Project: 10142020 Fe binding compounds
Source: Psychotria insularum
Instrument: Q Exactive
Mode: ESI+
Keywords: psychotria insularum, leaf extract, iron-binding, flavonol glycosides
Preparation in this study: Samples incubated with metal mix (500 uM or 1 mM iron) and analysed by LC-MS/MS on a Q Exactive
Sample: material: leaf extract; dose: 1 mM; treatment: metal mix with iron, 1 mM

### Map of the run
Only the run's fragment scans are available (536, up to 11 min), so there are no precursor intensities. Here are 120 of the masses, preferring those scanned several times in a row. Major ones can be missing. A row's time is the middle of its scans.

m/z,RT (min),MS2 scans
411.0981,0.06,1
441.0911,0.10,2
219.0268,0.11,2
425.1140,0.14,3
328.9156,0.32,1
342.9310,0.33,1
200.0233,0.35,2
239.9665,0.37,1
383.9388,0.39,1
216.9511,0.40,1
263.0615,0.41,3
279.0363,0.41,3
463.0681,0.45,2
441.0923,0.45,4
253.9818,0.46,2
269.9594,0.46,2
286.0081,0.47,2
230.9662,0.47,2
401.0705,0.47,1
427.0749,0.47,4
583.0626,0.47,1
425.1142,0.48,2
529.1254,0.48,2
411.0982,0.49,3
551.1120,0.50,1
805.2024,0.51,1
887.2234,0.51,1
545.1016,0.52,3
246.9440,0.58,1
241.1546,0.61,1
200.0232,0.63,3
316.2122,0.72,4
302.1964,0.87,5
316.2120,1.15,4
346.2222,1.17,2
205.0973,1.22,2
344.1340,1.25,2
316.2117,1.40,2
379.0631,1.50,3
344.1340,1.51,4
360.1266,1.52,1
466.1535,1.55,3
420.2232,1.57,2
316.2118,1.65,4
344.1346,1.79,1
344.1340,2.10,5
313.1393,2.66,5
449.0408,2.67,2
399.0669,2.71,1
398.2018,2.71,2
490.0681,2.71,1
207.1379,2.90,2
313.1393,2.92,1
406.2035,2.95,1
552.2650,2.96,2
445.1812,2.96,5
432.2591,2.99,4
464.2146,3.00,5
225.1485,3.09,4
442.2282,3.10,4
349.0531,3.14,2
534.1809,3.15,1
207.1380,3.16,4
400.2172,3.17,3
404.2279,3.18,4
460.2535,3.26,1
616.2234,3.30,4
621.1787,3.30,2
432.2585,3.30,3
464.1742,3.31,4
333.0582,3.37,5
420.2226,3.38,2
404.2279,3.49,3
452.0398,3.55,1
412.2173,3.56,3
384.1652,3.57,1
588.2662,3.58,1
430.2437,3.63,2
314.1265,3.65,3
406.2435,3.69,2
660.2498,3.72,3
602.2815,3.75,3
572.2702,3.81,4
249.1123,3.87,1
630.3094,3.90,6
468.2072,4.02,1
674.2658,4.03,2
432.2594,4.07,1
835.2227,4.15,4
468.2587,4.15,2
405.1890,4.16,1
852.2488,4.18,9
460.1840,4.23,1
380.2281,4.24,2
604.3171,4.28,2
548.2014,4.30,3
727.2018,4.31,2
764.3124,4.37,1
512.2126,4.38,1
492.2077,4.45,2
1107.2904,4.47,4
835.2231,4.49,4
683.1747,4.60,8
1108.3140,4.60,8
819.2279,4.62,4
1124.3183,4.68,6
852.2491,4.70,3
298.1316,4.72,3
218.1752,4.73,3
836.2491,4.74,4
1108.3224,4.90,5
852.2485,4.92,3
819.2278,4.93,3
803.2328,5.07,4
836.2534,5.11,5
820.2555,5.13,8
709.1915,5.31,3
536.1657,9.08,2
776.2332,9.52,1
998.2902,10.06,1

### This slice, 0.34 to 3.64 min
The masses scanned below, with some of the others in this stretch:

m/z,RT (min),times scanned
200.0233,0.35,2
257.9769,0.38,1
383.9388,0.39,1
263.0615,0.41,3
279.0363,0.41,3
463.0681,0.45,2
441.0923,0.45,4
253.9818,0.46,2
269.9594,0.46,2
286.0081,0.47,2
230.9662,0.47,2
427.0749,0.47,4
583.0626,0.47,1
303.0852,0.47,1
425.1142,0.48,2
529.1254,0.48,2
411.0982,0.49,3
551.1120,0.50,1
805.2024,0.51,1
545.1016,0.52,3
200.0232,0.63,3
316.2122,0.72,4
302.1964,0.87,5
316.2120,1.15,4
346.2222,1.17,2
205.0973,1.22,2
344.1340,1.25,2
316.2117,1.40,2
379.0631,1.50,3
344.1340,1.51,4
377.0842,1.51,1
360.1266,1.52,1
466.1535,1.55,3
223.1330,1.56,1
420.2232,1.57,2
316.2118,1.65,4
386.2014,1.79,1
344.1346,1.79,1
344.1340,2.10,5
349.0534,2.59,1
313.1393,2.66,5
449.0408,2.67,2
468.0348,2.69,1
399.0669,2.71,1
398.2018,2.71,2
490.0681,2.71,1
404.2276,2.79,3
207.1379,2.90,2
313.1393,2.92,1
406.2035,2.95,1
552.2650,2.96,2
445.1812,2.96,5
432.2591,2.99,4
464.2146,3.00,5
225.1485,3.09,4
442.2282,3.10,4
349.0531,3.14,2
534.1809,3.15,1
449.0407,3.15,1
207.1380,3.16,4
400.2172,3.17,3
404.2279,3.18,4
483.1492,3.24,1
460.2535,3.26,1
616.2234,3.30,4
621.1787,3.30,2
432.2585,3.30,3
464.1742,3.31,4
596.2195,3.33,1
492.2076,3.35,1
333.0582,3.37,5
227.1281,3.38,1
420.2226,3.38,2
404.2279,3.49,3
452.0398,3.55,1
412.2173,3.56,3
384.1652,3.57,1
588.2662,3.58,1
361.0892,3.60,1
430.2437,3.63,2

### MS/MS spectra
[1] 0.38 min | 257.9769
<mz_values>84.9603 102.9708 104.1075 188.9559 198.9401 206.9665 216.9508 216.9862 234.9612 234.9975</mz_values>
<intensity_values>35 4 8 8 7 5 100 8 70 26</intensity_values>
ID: Likely inorganic or metal-containing ion. (p = 0.80)

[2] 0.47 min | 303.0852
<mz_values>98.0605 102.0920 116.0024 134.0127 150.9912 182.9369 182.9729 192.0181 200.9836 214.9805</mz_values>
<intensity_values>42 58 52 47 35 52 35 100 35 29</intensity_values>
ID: Fragments with one fitting formula: 102.0920 C5H12NO+, 98.0605 C5H8NO+.

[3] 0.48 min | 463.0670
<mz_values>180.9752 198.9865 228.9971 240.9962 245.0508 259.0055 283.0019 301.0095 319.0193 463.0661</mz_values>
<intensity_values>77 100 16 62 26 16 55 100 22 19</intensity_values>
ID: No annotation.

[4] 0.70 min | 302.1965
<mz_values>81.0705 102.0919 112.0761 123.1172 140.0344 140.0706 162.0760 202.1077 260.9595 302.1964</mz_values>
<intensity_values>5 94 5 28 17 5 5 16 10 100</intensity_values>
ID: [M+H]+ of C15H27NO5; a weak lead is CC1(C)CC(OC(=O)CCC(=O)O)CC(C)(C)N1CCO or something close to it. (p = 0.50).
Peak assignments: 302.1964 C15H28NO5+ precursor; 202.1077 C9H16NO4+; 162.0760 C6H12NO4+; 140.0706 C7H10NO2+; 140.0344 C6H6NO3+; 123.1172 C9H15+; 112.0761 C6H10NO+; 102.0919 C5H12NO+; 81.0705 C6H9+

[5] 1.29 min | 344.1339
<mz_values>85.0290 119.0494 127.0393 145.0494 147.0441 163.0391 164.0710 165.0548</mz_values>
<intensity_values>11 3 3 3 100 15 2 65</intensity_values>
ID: C15H22NO8+; most likely C15H18O8 as [M+NH4]+. No structure assigned. (p = 1.00). Class: Organooxygen compounds.
Peak assignments: 165.0548 C9H9O3+; 163.0391 C9H7O3+; 147.0441 C9H7O2+; 85.0290 C4H5O2+

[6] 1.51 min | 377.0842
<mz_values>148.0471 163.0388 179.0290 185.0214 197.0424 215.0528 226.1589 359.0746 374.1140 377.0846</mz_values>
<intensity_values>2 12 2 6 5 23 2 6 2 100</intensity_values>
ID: Level 2: Chlorogenic Acid | C16H18O9 | [M+Na]+ | O=C(C=Cc1ccc(O)c(O)c1)OC1CC(O)(C(=O)O)CC(O)C1O. Compound class: Organic oxygen compounds / Organooxygen compounds.
Peak assignments: 377.0846 C16H18NaO9+ precursor; 359.0746 C16H16NaO8+ loss of H2O; 215.0528 C7H12NaO6+; 197.0424 C7H10NaO5+; 185.0214 C9H6NaO3+; 163.0388 C9H7O3+ caffeoyl acylium

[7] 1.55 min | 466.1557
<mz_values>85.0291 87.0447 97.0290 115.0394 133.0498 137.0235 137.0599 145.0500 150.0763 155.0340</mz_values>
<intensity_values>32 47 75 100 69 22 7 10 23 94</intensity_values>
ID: Ion formula C18H28NO13+; adduct and structure open. (p = 1.00).
Peak assignments: 155.0340 C7H7O4+; 150.0763 C5H12NO4+; 145.0500 C6H9O4+; 137.0599 C8H9O2+; 137.0235 C7H5O3+; 133.0498 C5H9O4+; 115.0394 C5H7O3+; 97.0290 C5H5O2+; 87.0447 C4H7O2+; 85.0291 C4H5O2+

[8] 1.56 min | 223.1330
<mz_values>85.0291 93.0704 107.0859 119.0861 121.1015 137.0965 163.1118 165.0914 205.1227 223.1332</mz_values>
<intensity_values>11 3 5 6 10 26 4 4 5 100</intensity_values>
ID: Ion formula C13H19O3+; adduct and structure open. (p = 1.00).
Peak assignments: 223.1332 C13H19O3+ precursor; 205.1227 C13H17O2+ loss of H2O; 165.0914 C10H13O2+ loss of C3H6O; 163.1118 C11H15O+ loss of C2H4O2; 137.0965 C9H13O+ loss of C4H6O2; 121.1015 C9H13+; 119.0861 C9H11+; 107.0859 C8H11+; 93.0704 C7H9+; 85.0291 C4H5O2+

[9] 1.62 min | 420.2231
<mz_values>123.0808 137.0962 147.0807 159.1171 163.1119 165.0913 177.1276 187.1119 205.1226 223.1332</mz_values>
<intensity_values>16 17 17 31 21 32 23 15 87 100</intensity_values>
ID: C19H34NO9+; most likely C19H30O9 as [M+NH4]+. No structure assigned. (p = 0.99).
Peak assignments: 223.1332 C13H19O3+; 205.1226 C13H17O2+; 187.1119 C13H15O+; 177.1276 C12H17O+; 165.0913 C10H13O2+; 163.1119 C11H15O+; 159.1171 C12H15+; 147.0807 C10H11O+; 137.0962 C9H13O+; 123.0808 C8H11O+

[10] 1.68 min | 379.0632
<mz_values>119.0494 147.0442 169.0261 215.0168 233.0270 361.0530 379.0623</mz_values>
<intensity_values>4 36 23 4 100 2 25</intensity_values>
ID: Tentatively Coumaroyl + C6H9O8, O=C(C=Cc1ccc(O)cc1)OC(C(=O)O)C(O)C(O)C(O)C(=O)O (C15H16O10, [M+Na]+). (p = 0.66).
Peak assignments: 379.0623 C15H16NaO10+ precursor; 233.0270 C6H10NaO8+; 169.0261 C9H6NaO2+; 147.0442 C9H7O2+
Structure candidates for C15H16O10 [M+Na]+, most likely first: Coumaroyl + C6H9O8, O=C(C=Cc1ccc(O)cc1)OC(C(=O)O)C(O)C(O)C(O)C(=O)O 66%; something else 34%

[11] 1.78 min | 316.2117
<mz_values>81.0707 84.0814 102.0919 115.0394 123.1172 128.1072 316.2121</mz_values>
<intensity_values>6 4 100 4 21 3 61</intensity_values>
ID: C16H30NO5+; most likely C16H29NO5 as [M+H]+. No structure assigned. (p = 0.91). Class: Fatty Acyls.
Peak assignments: 316.2121 C16H30NO5+ precursor; 123.1172 C9H15+; 102.0919 C5H12NO+; 81.0707 C6H9+
Structure candidates for C16H29NO5 [M+H]+, most likely first: COC(=O)CCC(=O)OCCN1C(C)(C)CC(O)CC1(C)C 11%; CC1(C)CC(OC(=O)CCCC(=O)O)CC(C)(C)N1CCO (in silico) 3%; COC(=O)CCC(=O)OC1CC(C)(C)N(CCO)C(C)(C)C1 (in silico) 3%; something else 83%

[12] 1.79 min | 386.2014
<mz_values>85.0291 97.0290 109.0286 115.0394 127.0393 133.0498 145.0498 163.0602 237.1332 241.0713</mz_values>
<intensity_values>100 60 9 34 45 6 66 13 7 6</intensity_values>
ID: C15H32NO10+; most likely C15H28O10 as [M+NH4]+. No structure assigned. (p = 1.00).
Peak assignments: 237.1332 C10H21O6+; 163.0602 C6H11O5+; 145.0498 C6H9O4+; 133.0498 C5H9O4+; 127.0393 C6H7O3+; 115.0394 C5H7O3+; 109.0286 C6H5O2+; 97.0290 C5H5O2+; 85.0291 C4H5O2+
Structure candidates for C15H28O10 [M+NH4]+, most likely first: CCCCOC1OC(COC2OCC(O)C(O)C2O)C(O)C(O)C1O (in silico) 7%; CCC(C)OC1OC(COC2OCC(O)C(O)C2O)C(O)C(O)C1O (in silico) 5%; CC(C)COC1OC(COC2OCC(O)C(O)C2O)C(O)C(O)C1O (in silico) 4%; something else 84%

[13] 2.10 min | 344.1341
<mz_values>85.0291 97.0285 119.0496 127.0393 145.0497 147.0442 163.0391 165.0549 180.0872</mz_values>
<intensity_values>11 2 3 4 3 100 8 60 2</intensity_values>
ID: C15H22NO8+; most likely C15H18O8 as [M+NH4]+. No structure assigned. (p = 1.00). Class: Organooxygen compounds.
Peak assignments: 165.0549 C9H9O3+; 163.0391 C9H7O3+; 147.0442 C9H7O2+; 85.0291 C4H5O2+

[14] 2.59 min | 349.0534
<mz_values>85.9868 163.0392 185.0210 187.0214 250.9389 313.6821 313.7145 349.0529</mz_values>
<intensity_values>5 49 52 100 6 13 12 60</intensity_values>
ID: C14H14NaO9+; most likely C14H14O9 as [M+Na]+. No structure assigned. (p = 0.99). Class: Cinnamic acids and derivatives.
Peak assignments: 349.0529 C14H14NaO9+ precursor; 187.0214 C5H8NaO6+; 185.0210 C9H6NaO3+; 163.0392 C9H7O3+
Structure candidates for C14H14O9 [M+Na]+, most likely first: COC(=O)C(OC(=O)C=Cc1ccc(O)c(O)c1)C(O)C(=O)O 6%; O=C(O)CC(O)C(OC(=O)C=Cc1ccc(O)c(O)c1)C(=O)O (in silico) 4%; something else 90%

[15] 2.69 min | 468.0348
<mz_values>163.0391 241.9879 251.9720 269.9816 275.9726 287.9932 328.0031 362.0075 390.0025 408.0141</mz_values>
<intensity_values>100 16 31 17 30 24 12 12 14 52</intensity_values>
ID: Neutral losses: C2H4O2 to 408.0141. Formula candidates: C17H14N3O11S+ 0.19.

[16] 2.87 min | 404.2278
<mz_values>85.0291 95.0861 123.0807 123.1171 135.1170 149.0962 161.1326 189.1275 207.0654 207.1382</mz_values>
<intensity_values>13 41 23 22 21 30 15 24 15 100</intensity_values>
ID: C19H34NO8+; most likely C19H30O8 as [M+NH4]+. No structure assigned. (p = 0.98).
Peak assignments: 207.1382 C13H19O2+; 207.0654 C11H11O4+; 189.1275 C13H17O+; 161.1326 C12H17+; 149.0962 C10H13O+; 135.1170 C10H15+; 123.1171 C9H15+; 123.0807 C8H11O+; 95.0861 C7H11+; 85.0291 C4H5O2+

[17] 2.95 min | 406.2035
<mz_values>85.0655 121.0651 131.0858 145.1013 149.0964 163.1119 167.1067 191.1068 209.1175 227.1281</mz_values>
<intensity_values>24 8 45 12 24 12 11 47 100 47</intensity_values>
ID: Fragments with one fitting formula: 145.1013 C11H13+, 131.0858 C10H11+, 85.0655 C5H9O+. Formula candidates: C25H28NO4+ 0.12; C22H32NO4S+ 0.10.

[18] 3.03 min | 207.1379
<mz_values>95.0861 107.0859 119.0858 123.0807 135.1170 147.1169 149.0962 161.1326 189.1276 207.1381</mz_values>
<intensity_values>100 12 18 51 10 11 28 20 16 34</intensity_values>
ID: Ion formula C13H19O2+; adduct and structure open. (p = 1.00).
Peak assignments: 207.1381 C13H19O2+ precursor; 189.1276 C13H17O+ loss of H2O; 161.1326 C12H17+ loss of CH2O2; 149.0962 C10H13O+ loss of C3H6O; 147.1169 C11H15+ loss of C2H4O2; 135.1170 C10H15+ loss of C3H4O2; 123.0807 C8H11O+ loss of C5H8O; 119.0858 C9H11+ loss of C4H8O2; 107.0859 C8H11+; 95.0861 C7H11+

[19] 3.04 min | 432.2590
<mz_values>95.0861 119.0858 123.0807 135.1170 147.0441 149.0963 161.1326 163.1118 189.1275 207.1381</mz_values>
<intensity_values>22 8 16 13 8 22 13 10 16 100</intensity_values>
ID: C21H38NO8+; most likely C21H34O8 as [M+NH4]+. No structure assigned. (p = 0.94).
Peak assignments: 207.1381 C13H19O2+; 189.1275 C13H17O+; 163.1118 C11H15O+; 161.1326 C12H17+; 149.0963 C10H13O+; 147.0441 C9H7O2+; 135.1170 C10H15+; 123.0807 C8H11O+; 119.0858 C9H11+; 95.0861 C7H11+

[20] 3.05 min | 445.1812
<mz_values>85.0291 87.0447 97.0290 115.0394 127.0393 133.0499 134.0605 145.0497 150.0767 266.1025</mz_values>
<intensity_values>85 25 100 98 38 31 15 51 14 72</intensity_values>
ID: C19H29N2O10+; most likely C19H25NO10 as [M+NH4]+. No structure assigned. (p = 0.99).
Peak assignments: 266.1025 C13H16NO5+; 150.0767 C5H12NO4+; 145.0497 C6H9O4+; 134.0605 C8H8NO+; 133.0499 C5H9O4+; 127.0393 C6H7O3+; 115.0394 C5H7O3+; 97.0290 C5H5O2+; 87.0447 C4H7O2+; 85.0291 C4H5O2+
Structure candidates for C19H25NO10 [M+NH4]+, most likely first: Vicianin, N#CC(OC1OC(COC2OCC(O)C(O)C2O)C(O)C(O)C1O)c1ccccc1 10%; something else 90%

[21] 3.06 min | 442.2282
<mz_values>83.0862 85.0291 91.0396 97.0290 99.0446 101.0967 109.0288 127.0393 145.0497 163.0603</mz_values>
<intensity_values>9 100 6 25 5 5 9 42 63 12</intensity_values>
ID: C18H36NO11+; most likely C18H32O11 as [M+NH4]+. No structure assigned. (p = 0.99). Class: Fatty Acyls.
Peak assignments: 163.0603 C6H11O5+; 145.0497 C6H9O4+; 127.0393 C6H7O3+; 109.0288 C6H5O2+; 101.0967 C6H13O+; 99.0446 C5H7O2+; 97.0290 C5H5O2+; 91.0396 C3H7O3+; 85.0291 C4H5O2+; 83.0862 C6H11+

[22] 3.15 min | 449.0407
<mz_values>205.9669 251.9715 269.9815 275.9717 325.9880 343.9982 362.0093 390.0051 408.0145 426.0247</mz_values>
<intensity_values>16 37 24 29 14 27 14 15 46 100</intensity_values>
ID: Not annotated.

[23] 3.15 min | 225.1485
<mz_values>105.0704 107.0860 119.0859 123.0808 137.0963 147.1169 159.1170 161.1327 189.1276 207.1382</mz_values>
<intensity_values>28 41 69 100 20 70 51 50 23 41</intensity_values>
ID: Ion formula C13H21O3+; adduct and structure open. (p = 1.00).
Peak assignments: 207.1382 C13H19O2+ loss of H2O; 189.1276 C13H17O+ loss of 2 H2O; 161.1327 C12H17+ loss of CH2O2 + H2O; 159.1170 C12H15+; 147.1169 C11H15+ loss of C2H6O3; 137.0963 C9H13O+ loss of C4H8O2; 123.0808 C8H11O+; 119.0859 C9H11+; 107.0860 C8H11+; 105.0704 C8H9+

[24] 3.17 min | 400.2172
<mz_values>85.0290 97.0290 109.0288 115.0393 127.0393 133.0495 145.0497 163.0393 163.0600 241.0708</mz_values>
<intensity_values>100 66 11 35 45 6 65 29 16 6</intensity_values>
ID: C16H34NO10+; most likely C16H30O10 as [M+NH4]+. No structure assigned. (p = 0.99). Class: Fatty Acyls.
Peak assignments: 163.0600 C6H11O5+; 163.0393 C9H7O3+; 145.0497 C6H9O4+; 133.0495 C5H9O4+; 127.0393 C6H7O3+; 115.0393 C5H7O3+; 109.0288 C6H5O2+; 97.0290 C5H5O2+; 85.0290 C4H5O2+
Structure candidates for C16H30O10 [M+NH4]+, most likely first: CC(C)CCOC1OC(COC2OCC(O)C(O)C2O)C(O)C(O)C1O 13%; CCCCCOC1OC(COC2OCC(O)C(O)C2O)C(O)C(O)C1O (in silico) 7%; something else 80%

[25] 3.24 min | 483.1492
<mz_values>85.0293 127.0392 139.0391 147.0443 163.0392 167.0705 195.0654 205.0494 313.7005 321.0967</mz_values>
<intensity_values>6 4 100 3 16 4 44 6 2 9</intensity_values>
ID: Level 3: related to the [M+H]+ ion of Catechin 3-O-glucose, OCC1OC(OC2Cc3c(O)cc(O)cc3OC2c2ccc(O)c(O)c2)C(O)C(O)C1O, with +CH2O (+30.0106 Da). Formula C22H26O12, [M+H]+. The formula is firmer than the structure.
Peak assignments: 321.0967 C16H17O7+; 205.0494 C11H9O4+; 195.0654 C10H11O4+; 167.0705 C9H11O3+; 163.0392 C9H7O3+; 147.0443 C9H7O2+; 139.0391 C7H7O3+; 127.0392 C6H7O3+; 85.0293 C4H5O2+

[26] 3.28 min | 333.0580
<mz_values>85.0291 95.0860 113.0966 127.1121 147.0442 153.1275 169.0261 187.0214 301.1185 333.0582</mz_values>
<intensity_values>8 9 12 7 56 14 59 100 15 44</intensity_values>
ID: C14H14NaO8+; most likely C14H14O8 as [M+Na]+. No structure assigned. (p = 0.96). Class: Cinnamic acids and derivatives.
Peak assignments: 333.0582 C14H14NaO8+ precursor; 187.0214 C5H8NaO6+; 169.0261 C9H6NaO2+; 147.0442 C9H7O2+; 95.0860 C7H11+; 85.0291 C4H5O2+
Structure candidates for C14H14O8 [M+Na]+, most likely first: Mono-trans-p-coumaroylmesotartaric acid, O=C(O)CC(O)C(OC(=O)C=Cc1ccc(O)cc1)C(=O)O 12%; something else 88%

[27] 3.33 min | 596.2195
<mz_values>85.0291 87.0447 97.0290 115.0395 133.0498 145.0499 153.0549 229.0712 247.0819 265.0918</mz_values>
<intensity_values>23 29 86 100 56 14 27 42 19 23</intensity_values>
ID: C24H38NO16+; most likely C24H34O16 as [M+NH4]+. No structure assigned. (p = 1.00).
Peak assignments: 265.0918 C10H17O8+; 247.0819 C10H15O7+; 229.0712 C10H13O6+; 153.0549 C8H9O3+; 145.0499 C6H9O4+; 133.0498 C5H9O4+; 115.0395 C5H7O3+; 97.0290 C5H5O2+; 87.0447 C4H7O2+; 85.0291 C4H5O2+

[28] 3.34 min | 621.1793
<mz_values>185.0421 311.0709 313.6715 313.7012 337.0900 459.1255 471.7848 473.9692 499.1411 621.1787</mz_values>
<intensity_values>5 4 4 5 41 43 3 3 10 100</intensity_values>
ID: C27H34NaO15+; most likely C27H34O15 as [M+Na]+. No structure assigned. (p = 0.92). Class: Flavonoids. This ion alone may not settle the call.
Peak assignments: 621.1787 C27H34NaO15+ precursor; 459.1255 C21H24NaO10+; 337.0900 C14H18NaO8+; 311.0709 C21H11O3+; 185.0421 C6H10NaO5+

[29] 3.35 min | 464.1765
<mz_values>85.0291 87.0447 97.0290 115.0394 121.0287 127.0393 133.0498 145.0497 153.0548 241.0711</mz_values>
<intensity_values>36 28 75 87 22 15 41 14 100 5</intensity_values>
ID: Formula C19H26O12, ion [M+NH4]+. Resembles Gaultherin (O1C(COC2OCC(O)C(O)C2O)C(O)C(O)C(O)C1Oc1ccccc1C(=O)OC) but not peak for peak; possibly an isomer. (Organic oxygen compounds / Organooxygen compounds).
Peak assignments: 241.0711 C11H13O6+; 153.0548 C8H9O3+; 145.0497 C6H9O4+; 133.0498 C5H9O4+; 127.0393 C6H7O3+; 121.0287 C7H5O2+; 115.0394 C5H7O3+; 97.0290 C5H5O2+; 87.0447 C4H7O2+; 85.0291 C4H5O2+

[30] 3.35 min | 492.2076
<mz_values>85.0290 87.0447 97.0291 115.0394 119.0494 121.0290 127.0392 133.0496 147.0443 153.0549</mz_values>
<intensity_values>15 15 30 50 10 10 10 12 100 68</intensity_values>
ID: Level 4: C21H30O12 | [M+NH4]+.
Peak assignments: 153.0549 C8H9O3+; 147.0443 C9H7O2+; 133.0496 C5H9O4+; 127.0392 C6H7O3+; 121.0290 C7H5O2+; 119.0494 C8H7O+; 115.0394 C5H7O3+; 97.0291 C5H5O2+; 87.0447 C4H7O2+; 85.0290 C4H5O2+

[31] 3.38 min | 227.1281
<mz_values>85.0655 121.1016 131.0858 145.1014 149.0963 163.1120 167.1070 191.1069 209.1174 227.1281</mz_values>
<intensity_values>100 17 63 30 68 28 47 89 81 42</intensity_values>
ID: [M+H]+ of C12H18O4. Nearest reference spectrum 12-hydroxyjasmonic acid, O=C(O)CC1CCC(=O)C1CC=CCCO; the fit is partial, so an isomer is as likely. (Lipids and lipid-like molecules / Fatty Acyls).
Peak assignments: 227.1281 C12H19O4+ precursor; 209.1174 C12H17O3+ loss of H2O; 191.1069 C12H15O2+ loss of 2 H2O; 167.1070 C10H15O2+ loss of C2H4O2; 163.1120 C11H15O+ loss of CH2O2 + H2O; 149.0963 C10H13O+ loss of C2H6O3; 145.1014 C11H13+; 131.0858 C10H11+; 121.1016 C9H13+; 85.0655 C5H9O+

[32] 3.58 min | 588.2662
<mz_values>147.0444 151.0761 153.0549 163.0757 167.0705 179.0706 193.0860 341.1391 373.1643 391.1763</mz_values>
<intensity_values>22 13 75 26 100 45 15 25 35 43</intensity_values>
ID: C27H42NO13+; most likely C27H38O13 as [M+NH4]+. No structure assigned. (p = 0.96). Class: Lignan glycosides.
Peak assignments: 391.1763 C21H27O7+; 193.0860 C11H13O3+; 179.0706 C10H11O3+; 167.0705 C9H11O3+; 163.0757 C10H11O2+; 153.0549 C8H9O3+; 151.0761 C9H11O2+; 147.0444 C9H7O2+

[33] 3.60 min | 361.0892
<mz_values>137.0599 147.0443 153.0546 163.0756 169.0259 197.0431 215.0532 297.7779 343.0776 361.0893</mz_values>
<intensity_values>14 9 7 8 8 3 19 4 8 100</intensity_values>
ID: C16H18NaO8+; most likely C16H18O8 as [M+Na]+. No structure assigned. (p = 0.86).
Peak assignments: 361.0893 C16H18NaO8+ precursor; 215.0532 C7H12NaO6+; 197.0431 C7H10NaO5+; 169.0259 C9H6NaO2+; 163.0756 C10H11O2+; 153.0546 C8H9O3+; 147.0443 C9H7O2+; 137.0599 C8H9O2+
Structure candidates for C16H18O8 [M+Na]+, most likely first: O=C(C=Cc1ccc(O)cc1)OC1CC(O)(C(=O)O)CC(O)C1O 23%; 4-P-Coumaroylquinic acid, O=C(C=Cc1ccc(O)cc1)OC1C(O)CC(O)(C(=O)O)CC1O 5%; something else 72%

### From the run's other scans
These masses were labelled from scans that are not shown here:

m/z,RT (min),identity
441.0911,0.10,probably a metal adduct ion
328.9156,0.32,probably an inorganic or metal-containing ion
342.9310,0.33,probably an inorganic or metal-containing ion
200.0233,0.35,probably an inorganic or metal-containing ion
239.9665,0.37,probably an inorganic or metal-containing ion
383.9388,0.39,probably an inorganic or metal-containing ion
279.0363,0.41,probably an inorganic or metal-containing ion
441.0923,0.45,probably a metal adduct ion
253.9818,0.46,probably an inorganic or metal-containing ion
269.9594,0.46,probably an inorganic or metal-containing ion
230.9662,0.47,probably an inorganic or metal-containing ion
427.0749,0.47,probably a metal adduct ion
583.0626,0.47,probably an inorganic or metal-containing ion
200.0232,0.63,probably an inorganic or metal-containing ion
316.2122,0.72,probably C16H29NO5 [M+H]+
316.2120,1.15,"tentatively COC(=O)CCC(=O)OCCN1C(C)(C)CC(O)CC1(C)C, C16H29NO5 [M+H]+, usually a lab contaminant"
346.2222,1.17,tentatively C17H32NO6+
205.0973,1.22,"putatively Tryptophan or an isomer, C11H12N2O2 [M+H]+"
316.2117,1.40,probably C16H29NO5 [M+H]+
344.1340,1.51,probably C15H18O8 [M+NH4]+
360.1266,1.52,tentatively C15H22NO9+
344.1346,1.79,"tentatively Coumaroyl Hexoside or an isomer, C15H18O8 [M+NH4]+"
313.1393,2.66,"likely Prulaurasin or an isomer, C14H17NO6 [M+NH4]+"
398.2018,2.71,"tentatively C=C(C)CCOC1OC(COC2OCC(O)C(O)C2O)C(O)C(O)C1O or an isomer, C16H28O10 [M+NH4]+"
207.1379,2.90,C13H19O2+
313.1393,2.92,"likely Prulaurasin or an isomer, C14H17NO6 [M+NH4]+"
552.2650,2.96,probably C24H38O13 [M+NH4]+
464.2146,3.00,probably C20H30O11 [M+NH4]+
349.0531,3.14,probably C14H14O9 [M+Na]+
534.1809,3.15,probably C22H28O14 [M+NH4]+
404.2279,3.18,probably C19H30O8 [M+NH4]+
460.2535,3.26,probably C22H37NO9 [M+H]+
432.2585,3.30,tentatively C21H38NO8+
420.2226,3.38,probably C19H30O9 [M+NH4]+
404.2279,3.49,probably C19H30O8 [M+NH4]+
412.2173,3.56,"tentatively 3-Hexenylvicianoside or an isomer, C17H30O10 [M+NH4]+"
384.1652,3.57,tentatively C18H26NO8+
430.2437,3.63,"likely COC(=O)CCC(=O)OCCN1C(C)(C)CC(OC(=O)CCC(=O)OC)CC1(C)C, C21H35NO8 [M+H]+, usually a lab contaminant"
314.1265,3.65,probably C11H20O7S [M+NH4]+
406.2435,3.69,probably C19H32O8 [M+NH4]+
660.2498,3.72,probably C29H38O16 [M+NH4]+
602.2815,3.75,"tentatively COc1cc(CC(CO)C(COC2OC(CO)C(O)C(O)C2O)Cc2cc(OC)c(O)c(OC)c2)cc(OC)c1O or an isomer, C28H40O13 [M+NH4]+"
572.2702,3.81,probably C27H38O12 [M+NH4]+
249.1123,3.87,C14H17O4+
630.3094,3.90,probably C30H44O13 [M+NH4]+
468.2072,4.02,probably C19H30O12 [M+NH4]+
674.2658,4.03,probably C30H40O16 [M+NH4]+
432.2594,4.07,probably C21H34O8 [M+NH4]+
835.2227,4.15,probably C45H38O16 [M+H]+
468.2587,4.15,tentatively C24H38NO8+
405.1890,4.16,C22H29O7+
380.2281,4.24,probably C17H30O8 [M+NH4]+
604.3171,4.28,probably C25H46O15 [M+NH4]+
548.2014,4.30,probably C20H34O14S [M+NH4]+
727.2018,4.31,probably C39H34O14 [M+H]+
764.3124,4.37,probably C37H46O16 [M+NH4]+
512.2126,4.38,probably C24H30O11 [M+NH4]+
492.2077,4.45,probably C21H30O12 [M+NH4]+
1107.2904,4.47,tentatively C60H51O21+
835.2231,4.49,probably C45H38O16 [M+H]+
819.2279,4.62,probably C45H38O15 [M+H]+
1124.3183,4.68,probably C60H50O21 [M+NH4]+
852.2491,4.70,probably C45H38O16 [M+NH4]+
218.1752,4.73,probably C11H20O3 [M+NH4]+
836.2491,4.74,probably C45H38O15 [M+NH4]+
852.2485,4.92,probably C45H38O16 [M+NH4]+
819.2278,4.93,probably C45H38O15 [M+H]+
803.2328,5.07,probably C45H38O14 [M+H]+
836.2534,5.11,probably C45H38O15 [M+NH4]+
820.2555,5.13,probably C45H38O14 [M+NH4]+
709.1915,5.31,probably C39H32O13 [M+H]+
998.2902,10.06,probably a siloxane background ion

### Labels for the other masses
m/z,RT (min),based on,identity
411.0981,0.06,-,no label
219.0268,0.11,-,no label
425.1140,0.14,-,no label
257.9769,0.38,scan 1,probably an inorganic or metal-containing ion
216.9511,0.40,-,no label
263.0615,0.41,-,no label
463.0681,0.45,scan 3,no label
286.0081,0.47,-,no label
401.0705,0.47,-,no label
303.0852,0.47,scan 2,no label
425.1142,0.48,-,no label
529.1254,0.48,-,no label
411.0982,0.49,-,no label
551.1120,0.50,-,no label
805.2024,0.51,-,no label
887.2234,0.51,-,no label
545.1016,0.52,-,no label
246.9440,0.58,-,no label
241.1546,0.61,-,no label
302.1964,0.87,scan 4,"tentatively CC1(C)CC(OC(=O)CCC(=O)O)CC(C)(C)N1CCO or an isomer, C15H27NO5 [M+H]+, usually a lab contaminant"
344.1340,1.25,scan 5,probably C15H18O8 [M+NH4]+
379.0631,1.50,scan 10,"tentatively Coumaroyl + C6H9O8, C15H16O10 [M+Na]+"
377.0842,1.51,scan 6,"putatively Chlorogenic Acid, C16H18O9 [M+Na]+"
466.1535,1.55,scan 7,C18H28NO13+
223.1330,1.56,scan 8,C13H19O3+
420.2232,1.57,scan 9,probably C19H30O9 [M+NH4]+
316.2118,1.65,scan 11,probably C16H29NO5 [M+H]+
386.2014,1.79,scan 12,probably C15H28O10 [M+NH4]+
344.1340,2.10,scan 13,probably C15H18O8 [M+NH4]+
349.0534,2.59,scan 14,probably C14H14O9 [M+Na]+
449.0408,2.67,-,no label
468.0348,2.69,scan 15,no label
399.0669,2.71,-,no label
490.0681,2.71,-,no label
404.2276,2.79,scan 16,probably C19H30O8 [M+NH4]+
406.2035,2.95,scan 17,no label
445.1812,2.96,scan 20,probably C19H25NO10 [M+NH4]+
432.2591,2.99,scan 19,probably C21H34O8 [M+NH4]+
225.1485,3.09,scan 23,C13H21O3+
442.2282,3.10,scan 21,probably C18H32O11 [M+NH4]+
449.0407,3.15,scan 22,no label
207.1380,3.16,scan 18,C13H19O2+
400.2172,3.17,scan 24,probably C16H30O10 [M+NH4]+
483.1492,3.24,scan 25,probably C22H26O12 [M+H]+
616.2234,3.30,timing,probably [M+NH4]+ of the molecule that gives 621.1787 (C27H34O15)
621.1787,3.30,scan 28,probably C27H34O15 [M+Na]+
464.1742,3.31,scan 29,"tentatively Gaultherin or an isomer, C19H26O12 [M+NH4]+"
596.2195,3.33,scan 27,probably C24H34O16 [M+NH4]+
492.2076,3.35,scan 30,probably C21H30O12 [M+NH4]+
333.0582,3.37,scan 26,probably C14H14O8 [M+Na]+
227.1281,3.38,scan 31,"tentatively 12-hydroxyjasmonic acid or an isomer, C12H18O4 [M+H]+"
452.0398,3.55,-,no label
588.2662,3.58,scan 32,probably C27H38O13 [M+NH4]+
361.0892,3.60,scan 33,probably C16H18O8 [M+Na]+
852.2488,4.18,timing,probably [M+NH4]+ of the molecule that gives 835.2227 (C45H38O16)
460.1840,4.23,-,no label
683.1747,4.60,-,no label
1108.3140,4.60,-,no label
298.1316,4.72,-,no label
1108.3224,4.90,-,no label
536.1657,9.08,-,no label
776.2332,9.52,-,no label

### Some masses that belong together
- At 3.30 min, 2 masses probably come from one molecule, C27H34O15: 621.1787 [M+Na]+ and 616.2234 [M+NH4]+.
- At 4.15 min, 2 masses probably come from one molecule, C45H38O16: 835.2227 [M+H]+ and 852.2488 [M+NH4]+.